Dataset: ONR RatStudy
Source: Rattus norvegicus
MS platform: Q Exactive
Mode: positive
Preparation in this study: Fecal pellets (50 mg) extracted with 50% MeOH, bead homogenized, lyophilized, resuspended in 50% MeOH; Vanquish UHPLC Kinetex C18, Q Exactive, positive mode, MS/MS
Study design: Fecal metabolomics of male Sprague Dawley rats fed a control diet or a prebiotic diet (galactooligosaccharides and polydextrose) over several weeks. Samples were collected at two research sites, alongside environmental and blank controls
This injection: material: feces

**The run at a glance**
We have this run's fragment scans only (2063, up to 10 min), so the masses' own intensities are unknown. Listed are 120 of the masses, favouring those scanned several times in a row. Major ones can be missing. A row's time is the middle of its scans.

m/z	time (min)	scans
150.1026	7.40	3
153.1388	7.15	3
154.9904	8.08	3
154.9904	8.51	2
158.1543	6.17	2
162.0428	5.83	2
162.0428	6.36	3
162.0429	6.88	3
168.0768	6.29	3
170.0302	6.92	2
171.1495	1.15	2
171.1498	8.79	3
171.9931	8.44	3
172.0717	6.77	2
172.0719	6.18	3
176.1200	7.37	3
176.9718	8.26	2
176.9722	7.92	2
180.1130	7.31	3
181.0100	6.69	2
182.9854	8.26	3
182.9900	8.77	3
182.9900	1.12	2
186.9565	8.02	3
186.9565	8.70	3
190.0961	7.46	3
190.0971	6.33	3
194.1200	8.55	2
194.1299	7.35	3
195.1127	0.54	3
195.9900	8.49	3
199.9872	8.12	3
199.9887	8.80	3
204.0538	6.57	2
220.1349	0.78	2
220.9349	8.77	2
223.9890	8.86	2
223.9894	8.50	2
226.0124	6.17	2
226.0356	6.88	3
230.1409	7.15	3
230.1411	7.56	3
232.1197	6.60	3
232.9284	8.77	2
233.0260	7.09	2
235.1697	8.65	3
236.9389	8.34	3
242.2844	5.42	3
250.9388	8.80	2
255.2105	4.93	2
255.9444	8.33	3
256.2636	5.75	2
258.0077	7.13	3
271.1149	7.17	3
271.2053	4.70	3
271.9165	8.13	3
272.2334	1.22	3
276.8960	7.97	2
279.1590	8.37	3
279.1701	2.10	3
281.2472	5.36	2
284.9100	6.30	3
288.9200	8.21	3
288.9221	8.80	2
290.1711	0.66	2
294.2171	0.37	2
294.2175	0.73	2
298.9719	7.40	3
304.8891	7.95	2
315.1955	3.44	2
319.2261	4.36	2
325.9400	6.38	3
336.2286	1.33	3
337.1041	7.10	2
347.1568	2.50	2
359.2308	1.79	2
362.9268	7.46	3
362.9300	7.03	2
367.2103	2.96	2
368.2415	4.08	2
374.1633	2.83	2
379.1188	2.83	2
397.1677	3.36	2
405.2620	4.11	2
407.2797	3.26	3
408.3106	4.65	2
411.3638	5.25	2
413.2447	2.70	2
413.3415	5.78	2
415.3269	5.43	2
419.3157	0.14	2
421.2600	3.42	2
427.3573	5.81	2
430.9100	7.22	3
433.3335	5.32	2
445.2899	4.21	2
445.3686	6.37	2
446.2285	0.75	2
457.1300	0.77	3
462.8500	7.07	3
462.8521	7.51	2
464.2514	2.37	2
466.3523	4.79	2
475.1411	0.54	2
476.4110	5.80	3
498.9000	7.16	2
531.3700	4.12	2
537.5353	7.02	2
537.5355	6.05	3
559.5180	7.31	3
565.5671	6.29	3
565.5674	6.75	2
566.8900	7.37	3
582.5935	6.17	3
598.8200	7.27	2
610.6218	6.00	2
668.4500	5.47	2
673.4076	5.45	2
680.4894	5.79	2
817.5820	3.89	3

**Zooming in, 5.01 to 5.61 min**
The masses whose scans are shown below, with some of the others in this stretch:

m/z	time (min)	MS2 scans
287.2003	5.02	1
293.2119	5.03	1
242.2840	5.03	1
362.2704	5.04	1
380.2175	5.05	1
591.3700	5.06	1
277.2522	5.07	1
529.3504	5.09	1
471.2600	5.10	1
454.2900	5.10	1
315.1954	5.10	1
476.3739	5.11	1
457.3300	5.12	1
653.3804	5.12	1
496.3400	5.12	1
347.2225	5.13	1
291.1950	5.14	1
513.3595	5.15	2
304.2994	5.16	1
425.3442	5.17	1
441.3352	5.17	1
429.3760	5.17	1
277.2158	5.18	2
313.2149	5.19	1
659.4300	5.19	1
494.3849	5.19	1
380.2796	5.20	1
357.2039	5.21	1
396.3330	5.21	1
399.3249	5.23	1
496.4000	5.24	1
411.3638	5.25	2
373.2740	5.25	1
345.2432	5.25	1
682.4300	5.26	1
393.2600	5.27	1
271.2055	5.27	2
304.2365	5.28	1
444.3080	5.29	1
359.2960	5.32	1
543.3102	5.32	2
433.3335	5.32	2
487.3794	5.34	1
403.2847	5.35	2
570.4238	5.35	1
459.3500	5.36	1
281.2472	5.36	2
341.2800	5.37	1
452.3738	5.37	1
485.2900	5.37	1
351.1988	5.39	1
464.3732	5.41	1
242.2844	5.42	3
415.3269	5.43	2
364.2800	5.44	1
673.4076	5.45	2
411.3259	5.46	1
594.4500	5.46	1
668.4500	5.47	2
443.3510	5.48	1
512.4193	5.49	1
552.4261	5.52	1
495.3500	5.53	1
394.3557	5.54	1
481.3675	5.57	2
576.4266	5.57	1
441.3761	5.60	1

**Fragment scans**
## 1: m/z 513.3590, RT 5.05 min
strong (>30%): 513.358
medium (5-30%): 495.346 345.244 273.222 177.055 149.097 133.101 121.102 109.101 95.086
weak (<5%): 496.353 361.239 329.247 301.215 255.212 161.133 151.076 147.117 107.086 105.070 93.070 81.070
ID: The ion is C32H49O5+.
Annotated peaks: 513.358: precursor | 496.353: C32H48O4+• | 495.346: C32H47O4+ loss of H2O | 361.239: C22H33O4+ loss of C10H16O | 345.244: C22H33O3+ loss of C10H16O2 | 329.247: C22H33O2+ loss of C10H16O3 | 301.215: C20H29O2+ | 273.222: C19H29O+ | 255.212: C19H27+ | 177.055: C10H9O3+ | 161.133: C12H17+ | 151.076: C9H11O2+ | 149.097: C10H13O+ | 147.117: C11H15+ | 133.101: C10H13+ | 121.102: C9H13+ | 109.101: C8H13+ | 107.086: C8H11+ | 105.070: C8H9+ | 95.086: C7H11+ | 93.070: C7H9+ | 81.070: C6H9+

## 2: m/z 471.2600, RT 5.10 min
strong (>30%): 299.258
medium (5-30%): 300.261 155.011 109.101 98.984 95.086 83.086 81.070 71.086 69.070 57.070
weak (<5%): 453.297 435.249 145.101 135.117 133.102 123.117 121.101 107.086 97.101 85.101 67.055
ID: Small ions: 109.101 C8H13+, 95.086 C7H11+, 83.086 C6H11+, 81.070 C6H9+, 71.086 C5H11+, 69.070 C5H9+, 57.070 C4H9+. No confident formula. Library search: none.

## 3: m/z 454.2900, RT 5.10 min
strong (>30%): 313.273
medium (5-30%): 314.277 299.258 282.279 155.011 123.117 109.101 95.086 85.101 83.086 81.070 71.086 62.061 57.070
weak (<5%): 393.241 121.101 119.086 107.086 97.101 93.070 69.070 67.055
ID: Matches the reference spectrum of LPE 16:0: C21H44NO7P, ion [M+H]+.
Annotated peaks: 313.273: C19H37O3+ loss of C2H8NO4P | 282.279: C18H36NO+ loss of C3H9O6P | 155.011: C3H8O5P+ | 123.117: C9H15+ | 121.101: C9H13+ | 119.086: C9H11+ | 109.101: C8H13+ | 107.086: C8H11+ | 97.101: C7H13+ | 95.086: C7H11+ | 93.070: C7H9+ | 85.101: C6H13+ | 83.086: C6H11+ | 81.070: C6H9+ | 71.086: C5H11+ | 69.070: C5H9+ | 67.055: C5H7+ | 62.061: C2H8NO+ | 57.070: C4H9+

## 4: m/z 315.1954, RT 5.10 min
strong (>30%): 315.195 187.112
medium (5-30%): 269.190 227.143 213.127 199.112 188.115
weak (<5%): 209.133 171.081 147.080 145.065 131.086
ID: C20H26O3, seen as [M+H]+. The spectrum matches 1,4a-dimethyl-9-oxo-7-propan-2-yl-3,4,10,10a-tetrahydro-2H-phenanthrene-1-carboxylic acid, CC(C)c1ccc2c(c1)C(=O)CC1C(C)(C(=O)O)CCCC21C (MSI level 2).
Annotated peaks: 315.195: precursor | 269.190: C19H25O+ loss of CH2O2 | 227.143: C16H19O+ loss of C4H8O2 | 213.127: C15H17O+ loss of C5H10O2 | 209.133: C16H17+ loss of C4H10O3 | 199.112: C14H15O+ loss of C6H12O2 | 187.112: C13H15O+ loss of C7H12O2 | 171.081: C12H11O+ loss of C8H16O2 | 147.080: C10H11O+ loss of C10H16O2 | 145.065: C10H9O+ loss of C10H18O2 | 131.086: C10H11+ loss of C10H16O3

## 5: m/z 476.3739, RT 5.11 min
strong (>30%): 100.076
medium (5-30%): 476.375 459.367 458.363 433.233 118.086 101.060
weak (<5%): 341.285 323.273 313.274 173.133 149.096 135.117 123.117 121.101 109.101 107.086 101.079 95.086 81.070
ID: The ion is C29H50NO4+. Likely class: Steroids and steroid derivatives.
Annotated peaks: 476.375: precursor | 458.363: C29H48NO3+ loss of H2O | 149.096: C10H13O+ | 118.086: C5H12NO2+ | 101.060: C5H9O2+ | 100.076: C5H10NO+ | 95.086: C7H11+ | 81.070: C6H9+

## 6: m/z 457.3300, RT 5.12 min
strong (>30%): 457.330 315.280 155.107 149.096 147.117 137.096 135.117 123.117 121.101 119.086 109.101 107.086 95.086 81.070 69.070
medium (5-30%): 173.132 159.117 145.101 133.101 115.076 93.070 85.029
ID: The ion is C29H45O4+. Likely class: Prenol lipids.
Annotated peaks: 457.330: precursor | 173.132: C13H17+ | 159.117: C12H15+ | 155.107: C9H15O2+ | 149.096: C10H13O+ | 147.117: C11H15+ | 145.101: C11H13+ | 137.096: C9H13O+ | 135.117: C10H15+ | 133.101: C10H13+ | 123.117: C9H15+ | 121.101: C9H13+ | 119.086: C9H11+ | 115.076: C6H11O2+ | 109.101: C8H13+ | 107.086: C8H11+ | 95.086: C7H11+ | 93.070: C7H9+ | 85.029: C4H5O2+ | 81.070: C6H9+ | 69.070: C5H9+

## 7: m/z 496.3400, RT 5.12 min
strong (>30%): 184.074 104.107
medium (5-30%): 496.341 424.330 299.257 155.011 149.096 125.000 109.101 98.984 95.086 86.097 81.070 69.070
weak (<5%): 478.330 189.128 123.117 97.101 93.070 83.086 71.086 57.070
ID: Lipid: LPC 16:0 (C24H50NO7P, [M+H]+).
Annotated peaks: 496.341: precursor | 478.330: C24H49NO6P+ loss of H2O | 299.257: C18H35O3+ loss of C6H16NO4P | 189.128: C13H17O+ | 184.074: C5H15NO4P+ | 155.011: C3H8O5P+ | 149.096: C10H13O+ | 125.000: C2H6O4P+ | 109.101: C8H13+ | 104.107: C5H14NO+ | 98.984: H4O4P+ | 97.101: C7H13+ | 95.086: C7H11+ | 86.097: C5H12N+ | 81.070: C6H9+ | 69.070: C5H9+ | 57.070: C4H9+

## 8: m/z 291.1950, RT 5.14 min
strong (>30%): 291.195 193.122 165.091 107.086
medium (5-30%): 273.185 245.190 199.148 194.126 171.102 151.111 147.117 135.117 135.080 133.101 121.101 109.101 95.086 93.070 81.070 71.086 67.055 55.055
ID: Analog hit: FA 18:3;O | [M+H-H2O]+ | delta +13.9793 | +O -H2. Ion formula C18H27O3+. The formula is firmer than the structure.
Annotated peaks: 291.195: precursor | 273.185: C18H25O2+ loss of H2O | 193.122: C12H17O2+ loss of C6H10O | 165.091: C10H13O2+ loss of C8H14O | 151.111: C10H15O+ loss of C8H12O2 | 147.117: C11H15+ loss of C7H12O3 | 135.117: C10H15+ loss of C8H12O3 | 135.080: C9H11O+ loss of C9H16O2 | 133.101: C10H13+ loss of C8H14O3 | 121.101: C9H13+ loss of C9H14O3 | 109.101: C8H13+ loss of C10H14O3 | 107.086: C8H11+ loss of C10H16O3 | 95.086: C7H11+ loss of C11H16O3 | 93.070: C7H9+ loss of C11H18O3 | 81.070: C6H9+ | 71.086: C5H11+ | 67.055: C5H7+ | 55.055: C4H7+

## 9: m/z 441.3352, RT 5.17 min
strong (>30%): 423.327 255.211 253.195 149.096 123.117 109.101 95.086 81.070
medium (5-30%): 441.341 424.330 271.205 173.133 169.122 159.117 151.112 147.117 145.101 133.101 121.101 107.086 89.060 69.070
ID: The ion is C29H45O3+.
Annotated peaks: 441.341: precursor | 423.327: C29H43O2+ loss of H2O | 271.205: C19H27O+ loss of C10H18O2 | 255.211: C19H27+ loss of C10H18O3 | 253.195: C19H25+ loss of C10H20O3 | 173.133: C13H17+ | 169.122: C10H17O2+ | 159.117: C12H15+ | 151.112: C10H15O+ | 149.096: C10H13O+ | 147.117: C11H15+ | 145.101: C11H13+ | 133.101: C10H13+ | 123.117: C9H15+ | 121.101: C9H13+ | 109.101: C8H13+ | 107.086: C8H11+ | 95.086: C7H11+ | 81.070: C6H9+ | 69.070: C5H9+

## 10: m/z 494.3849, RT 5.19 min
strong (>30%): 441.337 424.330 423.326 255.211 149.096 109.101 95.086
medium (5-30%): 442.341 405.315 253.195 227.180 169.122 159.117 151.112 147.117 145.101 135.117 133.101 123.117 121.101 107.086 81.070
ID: Ion C29H52NO5+, likely [M+NH4]+ of C29H48O5; structure open.
Chance of each structure for C29H48O5 [M+NH4]+: CC(C)C1CC(=O)OC(C(C)C2CCC3C4C(O)C(O)C5CC(O)CCC5(C)C4CCC23C)C1 0.10 | other 0.90
Annotated peaks: 441.337: C29H45O3+ loss of 2 H2O + NH3 | 423.326: C29H43O2+ | 405.315: C29H41O+ | 255.211: C19H27+ | 253.195: C19H25+ | 227.180: C17H23+ | 169.122: C10H17O2+ | 159.117: C12H15+ | 151.112: C10H15O+ | 149.096: C10H13O+ | 147.117: C11H15+ | 145.101: C11H13+ | 135.117: C10H15+ | 133.101: C10H13+ | 123.117: C9H15+ | 121.101: C9H13+ | 109.101: C8H13+ | 107.086: C8H11+ | 95.086: C7H11+ | 81.070: C6H9+

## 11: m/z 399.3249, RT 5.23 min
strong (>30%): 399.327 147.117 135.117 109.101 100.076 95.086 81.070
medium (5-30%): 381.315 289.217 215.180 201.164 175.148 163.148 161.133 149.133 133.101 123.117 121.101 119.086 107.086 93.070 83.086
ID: The ion is C27H43O2+.
Annotated peaks: 399.327: precursor | 381.315: C27H41O+ loss of H2O | 289.217: C19H29O2+ loss of C8H14 | 215.180: C16H23+ loss of C11H20O2 | 201.164: C15H21+ loss of C12H22O2 | 175.148: C13H19+ | 163.148: C12H19+ | 161.133: C12H17+ | 149.133: C11H17+ | 147.117: C11H15+ | 135.117: C10H15+ | 133.101: C10H13+ | 123.117: C9H15+ | 121.101: C9H13+ | 119.086: C9H11+ | 109.101: C8H13+ | 107.086: C8H11+ | 95.086: C7H11+ | 93.070: C7H9+ | 83.086: C6H11+ | 81.070: C6H9+

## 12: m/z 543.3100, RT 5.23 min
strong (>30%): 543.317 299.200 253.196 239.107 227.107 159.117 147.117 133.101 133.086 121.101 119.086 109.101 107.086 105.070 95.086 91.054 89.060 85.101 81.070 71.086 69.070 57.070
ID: Small ions: 159.117 C12H15+, 147.117 C11H15+, 133.101 C10H13+, 121.101 C9H13+, 119.086 C9H11+, 109.101 C8H13+, 107.086 C8H11+, 105.070 C8H9+, 95.086 C7H11+, 91.054 C7H7+, 89.060 C4H9O2+, 85.101 C6H13+, 81.070 C6H9+, 71.086 C5H11+, 69.070 C5H9+, 57.070 C4H9+. Commonly read as 91.054 (benzyl or tropylium), 89.060 (polyethylene glycol unit), though other structures fit. Candidate ion formulas, none certain: C27H47N2O7S+, score 0.32. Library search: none.

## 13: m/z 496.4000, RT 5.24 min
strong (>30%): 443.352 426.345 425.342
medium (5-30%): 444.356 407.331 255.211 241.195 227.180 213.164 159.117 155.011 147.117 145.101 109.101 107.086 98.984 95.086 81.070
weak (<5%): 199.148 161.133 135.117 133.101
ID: Ion C29H54NO5+, likely [M+NH4]+ of C29H50O5; structure open. Likely class: Steroids and steroid derivatives.
Annotated peaks: 443.352: C29H47O3+ loss of 2 H2O + NH3 | 425.342: C29H45O2+ | 407.331: C29H43O+ | 255.211: C19H27+ | 241.195: C18H25+ | 227.180: C17H23+ | 213.164: C16H21+ | 199.148: C15H19+ | 161.133: C12H17+ | 159.117: C12H15+ | 147.117: C11H15+ | 145.101: C11H13+ | 135.117: C10H15+ | 133.101: C10H13+ | 109.101: C8H13+ | 107.086: C8H11+ | 95.086: C7H11+ | 81.070: C6H9+

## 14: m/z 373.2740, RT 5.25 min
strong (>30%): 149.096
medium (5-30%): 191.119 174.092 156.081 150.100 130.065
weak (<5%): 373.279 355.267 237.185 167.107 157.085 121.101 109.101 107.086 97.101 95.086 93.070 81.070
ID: Ion C24H37O3+, likely [M+H]+ of C24H36O3; structure open.
Chance of each structure for C24H36O3 [M+H]+: 3-Ethoxyandrosta-3,5-dien-17beta-ol propanoate, CCOC1=CC2=CCC3C(CCC4(C)C(OC(=O)CC)CCC34)C2(C)CC1 0.39 | other 0.61
Annotated peaks: 149.096: C10H13O+ | 121.101: C9H13+

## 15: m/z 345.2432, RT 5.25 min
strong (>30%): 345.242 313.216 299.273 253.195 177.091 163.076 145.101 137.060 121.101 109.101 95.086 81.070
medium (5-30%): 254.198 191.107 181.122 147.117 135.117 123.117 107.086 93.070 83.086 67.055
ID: The ion is C22H33O3+.
Annotated peaks: 345.242: precursor | 313.216: C21H29O2+ loss of CH4O | 253.195: C19H25+ loss of C3H8O3 | 191.107: C12H15O2+ loss of C10H18O | 181.122: C11H17O2+ loss of C11H16O | 177.091: C11H13O2+ loss of C11H20O | 163.076: C10H11O2+ loss of C12H22O | 147.117: C11H15+ loss of C11H18O3 | 145.101: C11H13+ | 137.060: C8H9O2+ | 135.117: C10H15+ | 123.117: C9H15+ | 121.101: C9H13+ | 109.101: C8H13+ | 107.086: C8H11+ | 95.086: C7H11+ | 93.070: C7H9+ | 83.086: C6H11+ | 81.070: C6H9+ | 67.055: C5H7+

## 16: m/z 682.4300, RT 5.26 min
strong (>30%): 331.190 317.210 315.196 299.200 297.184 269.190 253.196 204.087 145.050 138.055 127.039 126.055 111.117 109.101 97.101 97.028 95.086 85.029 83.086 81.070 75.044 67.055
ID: Ion formula probably C40H60NO8+. This scan alone may not settle the call.
Annotated peaks: 331.190: C20H27O4+ | 317.210: C20H29O3+ | 315.196: C20H27O3+ | 299.200: C20H27O2+ | 297.184: C20H25O2+ | 269.190: C19H25O+ | 253.196: C19H25+ | 204.087: C8H14NO5+ | 145.050: C6H9O4+ | 127.039: C6H7O3+ | 111.117: C8H15+ | 109.101: C8H13+ | 97.101: C7H13+ | 97.028: C5H5O2+ | 95.086: C7H11+ | 85.029: C4H5O2+ | 83.086: C6H11+ | 81.070: C6H9+ | 75.044: C3H7O2+ | 67.055: C5H7+

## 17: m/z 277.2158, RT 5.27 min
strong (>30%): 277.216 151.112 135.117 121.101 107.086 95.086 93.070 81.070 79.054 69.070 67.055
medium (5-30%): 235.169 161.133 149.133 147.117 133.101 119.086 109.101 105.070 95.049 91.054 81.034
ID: The ion is C18H29O2+. Possibly formed in the source.
Annotated peaks: 277.216: precursor | 235.169: C15H23O2+ loss of C3H6 | 161.133: C12H17+ loss of C6H12O2 | 151.112: C10H15O+ loss of C8H14O | 149.133: C11H17+ loss of C7H12O2 | 147.117: C11H15+ loss of C7H14O2 | 135.117: C10H15+ loss of C8H14O2 | 133.101: C10H13+ loss of C8H16O2 | 121.101: C9H13+ loss of C9H16O2 | 119.086: C9H11+ loss of C9H18O2 | 109.101: C8H13+ loss of C10H16O2 | 107.086: C8H11+ loss of C10H18O2 | 105.070: C8H9+ loss of C10H20O2 | 95.086: C7H11+ loss of C11H18O2 | 95.049: C6H7O+ loss of C12H22O | 93.070: C7H9+ loss of C11H20O2 | 91.054: C7H7+ loss of C11H22O2 | 81.070: C6H9+ loss of C12H20O2 | 81.034: C5H5O+ loss of C13H24O | 79.054: C6H7+ loss of C12H22O2 | 69.070: C5H9+ | 67.055: C5H7+

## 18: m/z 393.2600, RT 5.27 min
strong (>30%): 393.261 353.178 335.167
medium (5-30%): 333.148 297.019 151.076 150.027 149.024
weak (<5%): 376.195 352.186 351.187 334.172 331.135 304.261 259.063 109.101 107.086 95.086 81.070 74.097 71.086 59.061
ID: Ion formula probably C21H38NaO5+. Another ion of the same compound would help confirm this. Some main peaks are unassigned, so the spectrum may be mixed.

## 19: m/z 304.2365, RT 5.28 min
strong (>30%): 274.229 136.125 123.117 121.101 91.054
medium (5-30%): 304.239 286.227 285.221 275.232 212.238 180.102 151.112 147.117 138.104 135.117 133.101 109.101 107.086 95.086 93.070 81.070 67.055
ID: Neutral losses: H2O to 286.227. Small ions: 147.117 C11H15+, 135.117 C10H15+, 133.101 C10H13+, 123.117 C9H15+, 121.101 C9H13+, 109.101 C8H13+, 107.086 C8H11+, 95.086 C7H11+, 93.070 C7H9+, 91.054 C7H7+, 81.070 C6H9+, 67.055 C5H7+. Commonly read as 91.054 (benzyl or tropylium), though other structures fit. Candidate ion formulas, none certain: C18H30N3O+, score 0.49. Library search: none.

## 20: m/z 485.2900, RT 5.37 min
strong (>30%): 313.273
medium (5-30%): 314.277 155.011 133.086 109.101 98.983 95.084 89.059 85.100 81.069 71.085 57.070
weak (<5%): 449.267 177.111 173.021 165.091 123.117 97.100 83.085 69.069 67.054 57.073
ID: A weak lead: LPG 16:0, C22H45O9P, [M+H]+.
Annotated peaks: 313.273: C19H37O3+ loss of C3H9O6P | 165.091: C10H13O2+ | 155.011: C3H8O5P+ | 133.086: C6H13O3+ | 109.101: C8H13+ | 98.983: H4O4P+ | 95.084: C7H11+ | 89.059: C4H9O2+ | 85.100: C6H13+ | 83.085: C6H11+ | 81.069: C6H9+ | 71.085: C5H11+ | 69.069: C5H9+ | 57.070: C4H9+

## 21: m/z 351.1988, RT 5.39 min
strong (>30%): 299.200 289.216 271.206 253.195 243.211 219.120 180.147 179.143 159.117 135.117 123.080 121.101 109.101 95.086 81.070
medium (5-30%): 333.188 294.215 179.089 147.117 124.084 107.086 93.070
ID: Neutral losses: H2O to 333.188. Small ions: 159.117 C12H15+, 147.117 C11H15+, 135.117 C10H15+, 121.101 C9H13+, 109.101 C8H13+, 107.086 C8H11+, 95.086 C7H11+, 93.070 C7H9+, 81.070 C6H9+. No confident formula. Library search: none.

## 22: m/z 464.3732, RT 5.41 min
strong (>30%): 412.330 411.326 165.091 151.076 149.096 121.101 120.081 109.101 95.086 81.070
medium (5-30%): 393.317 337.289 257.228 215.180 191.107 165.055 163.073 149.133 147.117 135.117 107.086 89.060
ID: Ion formula probably C28H50NO4+.
Annotated peaks: 411.326: C28H43O2+ loss of 2 H2O + NH3 | 393.317: C28H41O+ | 337.289: C25H37+ | 257.228: C19H29+ | 215.180: C16H23+ | 191.107: C12H15O2+ | 165.091: C10H13O2+ | 165.055: C9H9O3+ | 151.076: C9H11O2+ | 149.133: C11H17+ | 149.096: C10H13O+ | 147.117: C11H15+ | 135.117: C10H15+ | 121.101: C9H13+ | 109.101: C8H13+ | 107.086: C8H11+ | 95.086: C7H11+ | 81.070: C6H9+

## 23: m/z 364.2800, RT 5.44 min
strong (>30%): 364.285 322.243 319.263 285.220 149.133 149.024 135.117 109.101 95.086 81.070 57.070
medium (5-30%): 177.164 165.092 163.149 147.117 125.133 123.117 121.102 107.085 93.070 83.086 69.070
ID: Small ions: 163.149 C12H19+, 149.133 C11H17+, 147.117 C11H15+, 135.117 C10H15+, 125.133 C9H17+, 123.117 C9H15+, 121.102 C9H13+, 109.101 C8H13+, 107.085 C8H11+, 95.086 C7H11+, 93.070 C7H9+, 83.086 C6H11+, 81.070 C6H9+, 69.070 C5H9+, 57.070 C4H9+. No confident formula. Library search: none.

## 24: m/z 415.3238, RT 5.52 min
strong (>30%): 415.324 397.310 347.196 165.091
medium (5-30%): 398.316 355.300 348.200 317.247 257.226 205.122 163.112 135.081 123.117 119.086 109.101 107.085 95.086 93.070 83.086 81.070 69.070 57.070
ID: The ion is C27H43O3+. This scan alone may not settle the call.
Annotated peaks: 415.324: precursor | 398.316: C27H42O2+• | 397.310: C27H41O2+ loss of H2O | 355.300: C25H39O+ loss of C2H4O2 | 317.247: C21H33O2+ loss of C6H10O | 257.226: C19H29+ loss of C8H14O3 | 205.122: C13H17O2+ | 165.091: C10H13O2+ | 163.112: C11H15O+ | 135.081: C9H11O+ | 123.117: C9H15+ | 119.086: C9H11+ | 109.101: C8H13+ | 107.085: C8H11+ | 95.086: C7H11+ | 93.070: C7H9+ | 83.086: C6H11+ | 81.070: C6H9+ | 69.070: C5H9+ | 57.070: C4H9+

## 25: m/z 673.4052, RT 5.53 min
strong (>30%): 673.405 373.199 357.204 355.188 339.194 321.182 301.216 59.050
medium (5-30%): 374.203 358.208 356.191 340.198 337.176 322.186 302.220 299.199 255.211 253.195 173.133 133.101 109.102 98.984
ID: Ion formula probably C40H58NaO7+. Another ion of the same compound would help confirm this.
Annotated peaks: 673.405: precursor | 337.176: C20H26NaO3+ | 321.182: C20H26NaO2+ | 255.211: C19H27+ | 173.133: C13H17+ | 133.101: C10H13+ | 109.102: C8H13+ | 59.050: C3H7O+

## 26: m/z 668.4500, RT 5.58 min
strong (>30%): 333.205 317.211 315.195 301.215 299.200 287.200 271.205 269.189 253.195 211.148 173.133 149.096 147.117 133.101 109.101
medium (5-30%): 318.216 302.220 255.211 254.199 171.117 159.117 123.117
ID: Ion formula probably C40H62NO7+.
Annotated peaks: 333.205: C20H29O4+ | 317.211: C20H29O3+ | 315.195: C20H27O3+ | 301.215: C20H29O2+ | 299.200: C20H27O2+ | 287.200: C19H27O2+ | 271.205: C19H27O+ | 269.189: C19H25O+ | 255.211: C19H27+ | 253.195: C19H25+ | 211.148: C16H19+ | 173.133: C13H17+ | 171.117: C13H15+ | 159.117: C12H15+ | 149.096: C10H13O+ | 147.117: C11H15+ | 133.101: C10H13+ | 123.117: C9H15+ | 109.101: C8H13+

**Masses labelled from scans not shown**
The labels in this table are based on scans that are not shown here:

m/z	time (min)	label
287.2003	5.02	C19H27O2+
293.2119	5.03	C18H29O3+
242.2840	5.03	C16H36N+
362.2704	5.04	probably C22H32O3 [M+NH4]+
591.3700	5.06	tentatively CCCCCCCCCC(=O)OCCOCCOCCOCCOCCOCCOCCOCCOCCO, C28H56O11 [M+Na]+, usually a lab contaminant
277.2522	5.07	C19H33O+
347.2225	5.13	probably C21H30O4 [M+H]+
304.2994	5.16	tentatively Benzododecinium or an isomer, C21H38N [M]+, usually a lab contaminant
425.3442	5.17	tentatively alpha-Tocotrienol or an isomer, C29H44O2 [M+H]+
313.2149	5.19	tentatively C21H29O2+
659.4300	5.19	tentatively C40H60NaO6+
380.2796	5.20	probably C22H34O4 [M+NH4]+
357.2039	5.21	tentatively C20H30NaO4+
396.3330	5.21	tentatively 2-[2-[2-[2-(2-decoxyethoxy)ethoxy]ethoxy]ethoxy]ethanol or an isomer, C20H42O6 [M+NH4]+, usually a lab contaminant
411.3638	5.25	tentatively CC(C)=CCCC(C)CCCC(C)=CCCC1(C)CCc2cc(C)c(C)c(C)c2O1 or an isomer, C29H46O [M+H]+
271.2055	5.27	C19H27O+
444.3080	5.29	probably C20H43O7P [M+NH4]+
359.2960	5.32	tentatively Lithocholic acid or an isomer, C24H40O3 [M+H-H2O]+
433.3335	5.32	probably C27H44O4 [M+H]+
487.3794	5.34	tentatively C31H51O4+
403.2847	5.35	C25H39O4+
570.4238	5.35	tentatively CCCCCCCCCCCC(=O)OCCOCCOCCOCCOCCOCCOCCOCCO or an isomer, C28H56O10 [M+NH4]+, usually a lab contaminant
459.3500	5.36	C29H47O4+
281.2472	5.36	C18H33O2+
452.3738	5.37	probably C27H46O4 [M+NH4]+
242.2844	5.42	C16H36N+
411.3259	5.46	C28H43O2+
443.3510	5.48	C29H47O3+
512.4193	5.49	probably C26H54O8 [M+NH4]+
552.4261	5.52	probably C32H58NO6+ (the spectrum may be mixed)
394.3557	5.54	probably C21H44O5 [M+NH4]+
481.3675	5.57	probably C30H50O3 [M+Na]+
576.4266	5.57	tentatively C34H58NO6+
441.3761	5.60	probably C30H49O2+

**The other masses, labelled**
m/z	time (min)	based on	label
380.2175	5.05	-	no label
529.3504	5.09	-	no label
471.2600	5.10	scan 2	no label
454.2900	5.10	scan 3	putatively LPE 16:0, C21H44NO7P [M+H]+
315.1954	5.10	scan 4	putatively 1,4a-dimethyl-9-oxo-7-propan-2-yl-3,4,10,10a-tetrahydro-2H-phenanthrene-1-carboxylic acid, C20H26O3 [M+H]+
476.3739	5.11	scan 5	C29H50NO4+
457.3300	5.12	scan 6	C29H45O4+
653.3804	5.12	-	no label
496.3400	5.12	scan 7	LPC 16:0, C24H50NO7P [M+H]+
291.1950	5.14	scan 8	C18H27O3+
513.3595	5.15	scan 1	C32H49O5+
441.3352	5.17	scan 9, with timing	probably [M+H-2H2O]+ of the molecule that gives 494.3849 (C29H48O5)
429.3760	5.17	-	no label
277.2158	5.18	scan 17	C18H29O2+
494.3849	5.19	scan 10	probably C29H48O5 [M+NH4]+
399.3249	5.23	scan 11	C27H43O2+
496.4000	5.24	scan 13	probably C29H50O5 [M+NH4]+
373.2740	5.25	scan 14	probably C24H36O3 [M+H]+
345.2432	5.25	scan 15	C22H33O3+
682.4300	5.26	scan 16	tentatively C40H60NO8+
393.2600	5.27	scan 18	tentatively C21H38NaO5+ (the spectrum may be mixed)
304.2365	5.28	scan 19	no label
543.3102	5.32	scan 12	no label
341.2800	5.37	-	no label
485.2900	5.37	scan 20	tentatively LPG 16:0, C22H45O9P [M+H]+
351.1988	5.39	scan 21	no label
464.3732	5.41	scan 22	tentatively C28H50NO4+
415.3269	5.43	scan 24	probably C27H43O3+
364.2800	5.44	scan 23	no label
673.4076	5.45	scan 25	tentatively C40H58NaO7+
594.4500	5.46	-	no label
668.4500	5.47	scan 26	tentatively C40H62NO7+
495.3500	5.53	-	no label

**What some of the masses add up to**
- At 5.19 min, 2 masses probably come from one molecule, C29H48O5: 494.3849 [M+NH4]+ and 441.3352 [M+H-2H2O]+.